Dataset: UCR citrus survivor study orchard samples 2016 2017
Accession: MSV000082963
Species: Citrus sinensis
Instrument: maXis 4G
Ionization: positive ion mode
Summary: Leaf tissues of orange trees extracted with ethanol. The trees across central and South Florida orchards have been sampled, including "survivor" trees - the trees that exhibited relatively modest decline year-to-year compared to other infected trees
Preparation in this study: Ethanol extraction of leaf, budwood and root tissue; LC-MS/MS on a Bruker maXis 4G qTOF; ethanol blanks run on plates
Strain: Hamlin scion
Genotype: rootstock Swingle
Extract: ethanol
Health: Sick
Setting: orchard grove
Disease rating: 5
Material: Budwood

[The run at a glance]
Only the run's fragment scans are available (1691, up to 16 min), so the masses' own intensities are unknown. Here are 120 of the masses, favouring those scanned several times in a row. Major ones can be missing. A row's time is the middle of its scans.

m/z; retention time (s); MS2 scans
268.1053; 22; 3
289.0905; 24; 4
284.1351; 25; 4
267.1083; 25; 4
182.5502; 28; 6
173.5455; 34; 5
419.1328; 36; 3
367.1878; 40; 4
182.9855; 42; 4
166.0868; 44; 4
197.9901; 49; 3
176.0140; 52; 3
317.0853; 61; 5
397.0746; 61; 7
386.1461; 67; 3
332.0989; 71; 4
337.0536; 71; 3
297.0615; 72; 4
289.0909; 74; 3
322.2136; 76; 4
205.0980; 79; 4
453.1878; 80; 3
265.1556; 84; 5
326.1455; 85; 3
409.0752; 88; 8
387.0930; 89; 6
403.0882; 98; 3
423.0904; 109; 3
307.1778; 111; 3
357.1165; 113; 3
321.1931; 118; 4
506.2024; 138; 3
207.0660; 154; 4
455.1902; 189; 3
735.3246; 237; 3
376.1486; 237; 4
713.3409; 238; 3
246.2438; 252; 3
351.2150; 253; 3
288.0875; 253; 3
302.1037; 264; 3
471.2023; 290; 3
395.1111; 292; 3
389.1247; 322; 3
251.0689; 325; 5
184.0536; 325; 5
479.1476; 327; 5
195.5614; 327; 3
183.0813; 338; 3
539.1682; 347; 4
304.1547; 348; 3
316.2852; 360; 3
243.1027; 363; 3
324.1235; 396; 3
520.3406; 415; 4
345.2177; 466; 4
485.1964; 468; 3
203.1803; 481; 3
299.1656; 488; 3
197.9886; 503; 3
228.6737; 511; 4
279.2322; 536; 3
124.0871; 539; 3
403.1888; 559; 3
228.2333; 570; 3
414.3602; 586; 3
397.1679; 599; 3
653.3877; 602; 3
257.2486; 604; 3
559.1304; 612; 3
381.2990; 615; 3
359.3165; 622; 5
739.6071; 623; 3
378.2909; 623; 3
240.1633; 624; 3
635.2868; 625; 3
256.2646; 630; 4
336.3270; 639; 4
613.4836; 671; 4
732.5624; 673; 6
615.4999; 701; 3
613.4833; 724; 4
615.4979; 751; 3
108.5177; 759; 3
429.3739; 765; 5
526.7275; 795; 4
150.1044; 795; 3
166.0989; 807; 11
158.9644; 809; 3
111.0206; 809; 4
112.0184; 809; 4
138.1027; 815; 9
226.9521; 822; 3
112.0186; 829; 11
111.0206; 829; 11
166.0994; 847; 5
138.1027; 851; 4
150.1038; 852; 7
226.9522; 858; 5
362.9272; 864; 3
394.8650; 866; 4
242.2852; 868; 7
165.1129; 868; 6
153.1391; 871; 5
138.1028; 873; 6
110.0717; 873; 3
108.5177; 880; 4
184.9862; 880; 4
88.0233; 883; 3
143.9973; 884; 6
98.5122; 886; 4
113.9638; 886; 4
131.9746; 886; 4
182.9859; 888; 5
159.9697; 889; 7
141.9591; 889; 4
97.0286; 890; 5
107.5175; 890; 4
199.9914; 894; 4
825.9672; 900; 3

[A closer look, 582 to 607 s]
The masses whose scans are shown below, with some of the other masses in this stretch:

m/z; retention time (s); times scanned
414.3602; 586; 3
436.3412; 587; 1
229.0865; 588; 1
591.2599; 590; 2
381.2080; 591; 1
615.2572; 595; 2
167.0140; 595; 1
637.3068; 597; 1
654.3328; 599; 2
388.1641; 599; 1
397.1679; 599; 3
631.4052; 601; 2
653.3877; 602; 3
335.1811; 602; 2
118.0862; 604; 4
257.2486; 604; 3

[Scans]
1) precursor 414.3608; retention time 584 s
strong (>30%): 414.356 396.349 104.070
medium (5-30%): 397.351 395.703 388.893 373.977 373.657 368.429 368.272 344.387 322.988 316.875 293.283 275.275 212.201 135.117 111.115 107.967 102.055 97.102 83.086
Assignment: Composition C24H48NO4+; not identified further. This scan alone may not settle the call.
Peak formulas, by exact mass: m/z 83.086 C6H11+; m/z 97.102 C7H13+; m/z 102.055 C4H8NO2+; m/z 104.070 C4H10NO2+; m/z 135.117 C10H15+; m/z 212.201 C13H26NO+; m/z 293.283 C20H37O+; m/z 396.349 C24H46NO3+ (loss of H2O); m/z 414.356 C24H48NO4+ (precursor)

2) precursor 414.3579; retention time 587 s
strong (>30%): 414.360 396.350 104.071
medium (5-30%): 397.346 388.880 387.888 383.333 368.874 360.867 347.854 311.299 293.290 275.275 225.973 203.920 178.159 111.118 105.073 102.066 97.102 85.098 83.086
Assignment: Composition C24H48NO4+; not identified further. This scan alone may not settle the call.
Peak formulas, by exact mass: m/z 83.086 C6H11+; m/z 97.102 C7H13+; m/z 104.071 C4H10NO2+; m/z 111.118 C8H15+; m/z 178.159 C12H20N+; m/z 396.350 C24H46NO3+ (loss of H2O); m/z 414.360 C24H48NO4+ (precursor)

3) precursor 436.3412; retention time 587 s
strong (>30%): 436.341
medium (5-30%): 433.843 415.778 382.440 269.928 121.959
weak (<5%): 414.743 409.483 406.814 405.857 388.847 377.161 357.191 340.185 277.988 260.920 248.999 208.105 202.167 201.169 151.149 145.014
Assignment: Composition C24H47NNaO4+; not identified further. This ion alone may not settle the call.

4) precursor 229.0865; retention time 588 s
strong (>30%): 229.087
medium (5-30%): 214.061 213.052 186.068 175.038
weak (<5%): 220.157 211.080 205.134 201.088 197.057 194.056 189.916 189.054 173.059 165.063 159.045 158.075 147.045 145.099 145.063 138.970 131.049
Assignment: Composition C14H13O3+; not identified further.

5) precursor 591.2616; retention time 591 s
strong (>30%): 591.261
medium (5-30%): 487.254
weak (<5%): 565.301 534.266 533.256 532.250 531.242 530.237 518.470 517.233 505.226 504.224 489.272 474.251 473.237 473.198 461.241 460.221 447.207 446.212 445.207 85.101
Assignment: Losses from the precursor: C2H4O2 to 531.242, C6H10O4 to 445.207. By mass alone: 85.101 C6H13+. Candidate ion formulas, none certain: C25H44NaO14+ 0.17. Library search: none.

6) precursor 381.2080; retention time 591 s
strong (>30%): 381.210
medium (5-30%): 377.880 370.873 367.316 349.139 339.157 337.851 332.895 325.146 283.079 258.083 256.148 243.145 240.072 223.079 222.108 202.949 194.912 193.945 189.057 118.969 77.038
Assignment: Best ion formula, uncertain: C24H29O4+. This scan alone may not settle the call.

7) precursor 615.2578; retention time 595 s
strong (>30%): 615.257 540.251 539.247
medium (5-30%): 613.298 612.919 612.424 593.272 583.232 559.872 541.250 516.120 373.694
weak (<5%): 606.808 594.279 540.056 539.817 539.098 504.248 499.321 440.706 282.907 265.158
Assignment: Best ion formula, uncertain: C34H40NaO9+. This scan alone may not settle the call.
Peak formulas, by exact mass: m/z 583.232 C33H36NaO8+ (loss of CH4O); m/z 615.257 C34H40NaO9+ (precursor)

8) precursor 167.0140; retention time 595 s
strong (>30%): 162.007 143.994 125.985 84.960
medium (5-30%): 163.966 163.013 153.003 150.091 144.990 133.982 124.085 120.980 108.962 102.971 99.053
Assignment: Probably not a sample metabolite as such: manganese adduct ion, MnC6H10NO+.

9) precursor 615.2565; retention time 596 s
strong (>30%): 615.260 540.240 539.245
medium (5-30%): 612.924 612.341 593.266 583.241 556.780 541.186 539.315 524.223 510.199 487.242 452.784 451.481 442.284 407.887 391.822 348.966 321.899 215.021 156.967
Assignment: Best ion formula, uncertain: C34H40NaO9+.
Peak formulas, by exact mass: m/z 215.021 C8H7O7+; m/z 541.186 C30H30NaO8+ (loss of C4H10O); m/z 615.260 C34H40NaO9+ (precursor)

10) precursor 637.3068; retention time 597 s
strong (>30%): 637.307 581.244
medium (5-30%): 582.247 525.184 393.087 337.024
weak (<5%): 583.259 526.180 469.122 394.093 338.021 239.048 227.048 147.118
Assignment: Best ion formula, uncertain: C33H51O8P2+.
Peak formulas, by exact mass: m/z 147.118 C11H15+; m/z 393.087 C15H23O8P2+; m/z 469.122 C21H27O8P2+; m/z 525.184 C25H35O8P2+; m/z 581.244 C29H43O8P2+ (loss of C4H8); m/z 583.259 C29H45O8P2+ (loss of C4H6); m/z 637.307 C33H51O8P2+ (precursor)

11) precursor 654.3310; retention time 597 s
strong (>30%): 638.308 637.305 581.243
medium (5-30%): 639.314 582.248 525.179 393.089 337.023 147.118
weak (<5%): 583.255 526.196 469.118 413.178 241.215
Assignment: Best ion formula, uncertain: C33H54NO8P2+. This spectrum alone may not be enough to confirm it.
Peak formulas, by exact mass: m/z 147.118 C11H15+; m/z 393.089 C15H23O8P2+; m/z 525.179 C25H35O8P2+; m/z 581.243 C29H43O8P2+ (loss of C4H11N); m/z 583.255 C29H45O8P2+ (loss of C4H9N); m/z 637.305 C33H51O8P2+ (loss of NH3)

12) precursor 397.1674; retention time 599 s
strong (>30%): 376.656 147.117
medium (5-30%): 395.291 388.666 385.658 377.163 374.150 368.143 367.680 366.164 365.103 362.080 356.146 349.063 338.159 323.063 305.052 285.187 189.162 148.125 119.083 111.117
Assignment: Losses from the precursor: HF to 377.163. By mass alone: 111.117 C8H15+. Formula: undetermined. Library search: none.

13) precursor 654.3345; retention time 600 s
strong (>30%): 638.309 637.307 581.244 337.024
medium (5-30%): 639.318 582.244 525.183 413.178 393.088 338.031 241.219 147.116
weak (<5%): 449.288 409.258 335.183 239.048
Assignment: Losses from the precursor: NH3 to 637.307. Candidate ion formulas, none certain: C36H46F2N3O6+ 0.10; C39H45FN3O5+ 0.09. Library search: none.

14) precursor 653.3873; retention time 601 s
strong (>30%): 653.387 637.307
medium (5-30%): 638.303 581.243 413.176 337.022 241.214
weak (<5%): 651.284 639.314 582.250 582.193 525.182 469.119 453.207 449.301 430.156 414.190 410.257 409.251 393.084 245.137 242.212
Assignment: Composition C33H58NaO11+; not identified further. This scan alone may not settle the call.

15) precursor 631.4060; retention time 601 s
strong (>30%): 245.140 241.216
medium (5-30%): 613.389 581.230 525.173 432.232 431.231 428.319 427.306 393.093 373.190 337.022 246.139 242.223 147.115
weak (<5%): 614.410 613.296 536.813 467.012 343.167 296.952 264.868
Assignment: Likely formula C33H58O11 ([M+H]+, ion C33H59O11+). This ion alone may not settle the call.
Peak formulas, by exact mass: m/z 241.216 C15H29O2+; m/z 245.140 C12H21O5+; m/z 373.190 C18H29O8+; m/z 427.306 C24H43O6+; m/z 431.231 C21H35O9+

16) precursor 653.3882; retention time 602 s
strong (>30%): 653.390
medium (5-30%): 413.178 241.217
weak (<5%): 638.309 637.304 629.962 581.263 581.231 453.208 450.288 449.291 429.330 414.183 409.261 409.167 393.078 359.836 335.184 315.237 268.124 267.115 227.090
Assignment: Appears at about the same time as scan 15, and together they fit one molecule, C33H58O11, as [M+H]+ there and [M+Na]+ here. The ion is then C33H58NaO11+.
Peak formulas, by exact mass: m/z 227.090 C9H16NaO5+; m/z 241.217 C15H29O2+; m/z 409.167 C15H30NaO11+; m/z 413.178 C18H30NaO9+; m/z 453.208 C21H34NaO9+; m/z 653.390 C33H58NaO11+ (precursor)

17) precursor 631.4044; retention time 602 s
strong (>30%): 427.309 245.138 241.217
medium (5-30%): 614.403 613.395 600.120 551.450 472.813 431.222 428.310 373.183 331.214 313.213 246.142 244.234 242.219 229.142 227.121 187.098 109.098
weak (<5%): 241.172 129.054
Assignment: Likely formula C33H58O11 ([M+H]+, ion C33H59O11+). This ion alone may not settle the call.
Peak formulas, by exact mass: m/z 187.098 C9H15O4+; m/z 241.217 C15H29O2+; m/z 245.138 C12H21O5+; m/z 331.214 C17H31O6+; m/z 427.309 C24H43O6+; m/z 613.395 C33H57O10+ (loss of H2O)

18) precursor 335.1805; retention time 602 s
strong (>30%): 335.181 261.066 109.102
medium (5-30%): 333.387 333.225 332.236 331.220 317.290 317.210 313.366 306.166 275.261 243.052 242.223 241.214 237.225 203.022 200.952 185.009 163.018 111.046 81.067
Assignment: By mass alone: 111.046 C6H7O2+, 109.102 C8H13+. Formula: undetermined. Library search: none.

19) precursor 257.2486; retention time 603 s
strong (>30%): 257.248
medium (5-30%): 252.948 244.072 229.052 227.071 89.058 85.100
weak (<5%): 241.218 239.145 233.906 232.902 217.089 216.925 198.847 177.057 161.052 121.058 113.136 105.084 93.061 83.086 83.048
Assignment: Best ion formula, uncertain: C16H33O2+. This scan alone may not settle the call.

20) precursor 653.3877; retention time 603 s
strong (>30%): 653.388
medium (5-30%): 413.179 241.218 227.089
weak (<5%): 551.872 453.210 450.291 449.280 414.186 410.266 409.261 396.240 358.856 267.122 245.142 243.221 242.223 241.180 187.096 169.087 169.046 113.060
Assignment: Elutes with scan 15, and the two masses fit one molecule, C33H58O11, as [M+H]+ there and [M+Na]+ here. The ion is then C33H58NaO11+.
Peak formulas, by exact mass: m/z 113.060 C6H9O2+; m/z 169.087 C9H13O3+; m/z 227.089 C9H16NaO5+; m/z 241.218 C15H29O2+; m/z 449.280 C22H41O9+; m/z 453.210 C21H34NaO9+; m/z 653.388 C33H58NaO11+ (precursor)

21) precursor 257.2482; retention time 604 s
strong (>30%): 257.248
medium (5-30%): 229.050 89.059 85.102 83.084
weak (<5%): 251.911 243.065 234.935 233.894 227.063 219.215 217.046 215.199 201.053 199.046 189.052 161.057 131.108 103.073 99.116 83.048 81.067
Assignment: Best ion formula, uncertain: C16H33O2+.

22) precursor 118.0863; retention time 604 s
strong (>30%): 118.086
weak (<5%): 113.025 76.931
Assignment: Composition C5H12NO2+; not identified further. This scan alone may not settle the call.

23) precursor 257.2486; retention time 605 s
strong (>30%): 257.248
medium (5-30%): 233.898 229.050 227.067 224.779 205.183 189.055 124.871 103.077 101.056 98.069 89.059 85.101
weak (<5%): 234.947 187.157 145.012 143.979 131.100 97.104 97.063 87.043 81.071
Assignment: Best ion formula, uncertain: C16H33O2+.

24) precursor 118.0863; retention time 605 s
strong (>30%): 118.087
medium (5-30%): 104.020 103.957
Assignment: Best ion formula, uncertain: C5H12NO2+. This scan alone may not settle the call.

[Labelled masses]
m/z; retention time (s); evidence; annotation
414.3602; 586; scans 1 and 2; probably C24H48NO4+
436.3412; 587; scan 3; probably C24H47NNaO4+
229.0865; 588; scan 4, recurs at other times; probably C14H13O3+ (perhaps background, or a peak's tail)
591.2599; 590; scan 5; unknown
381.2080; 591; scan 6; tentatively C24H29O4+
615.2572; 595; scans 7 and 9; tentatively C34H40NaO9+
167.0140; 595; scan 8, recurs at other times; probably a manganese adduct ion (perhaps background, or a peak's tail)
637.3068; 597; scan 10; tentatively C33H51O8P2+
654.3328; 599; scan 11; tentatively C33H54NO8P2+
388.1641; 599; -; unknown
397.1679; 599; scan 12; unknown
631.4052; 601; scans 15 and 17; probably C33H58O11 [M+H]+
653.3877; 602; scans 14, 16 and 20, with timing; probably [M+Na]+ of the molecule that gives 631.4052 (C33H58O11)
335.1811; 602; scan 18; unknown
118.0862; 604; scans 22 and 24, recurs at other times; probably C5H12NO2+ (perhaps background, or a peak's tail)
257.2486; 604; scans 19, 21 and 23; tentatively C16H33O2+

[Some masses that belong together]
- At 601 s, 2 masses probably come from one molecule, C33H58O11: 631.4052 [M+H]+ and 653.3877 [M+Na]+.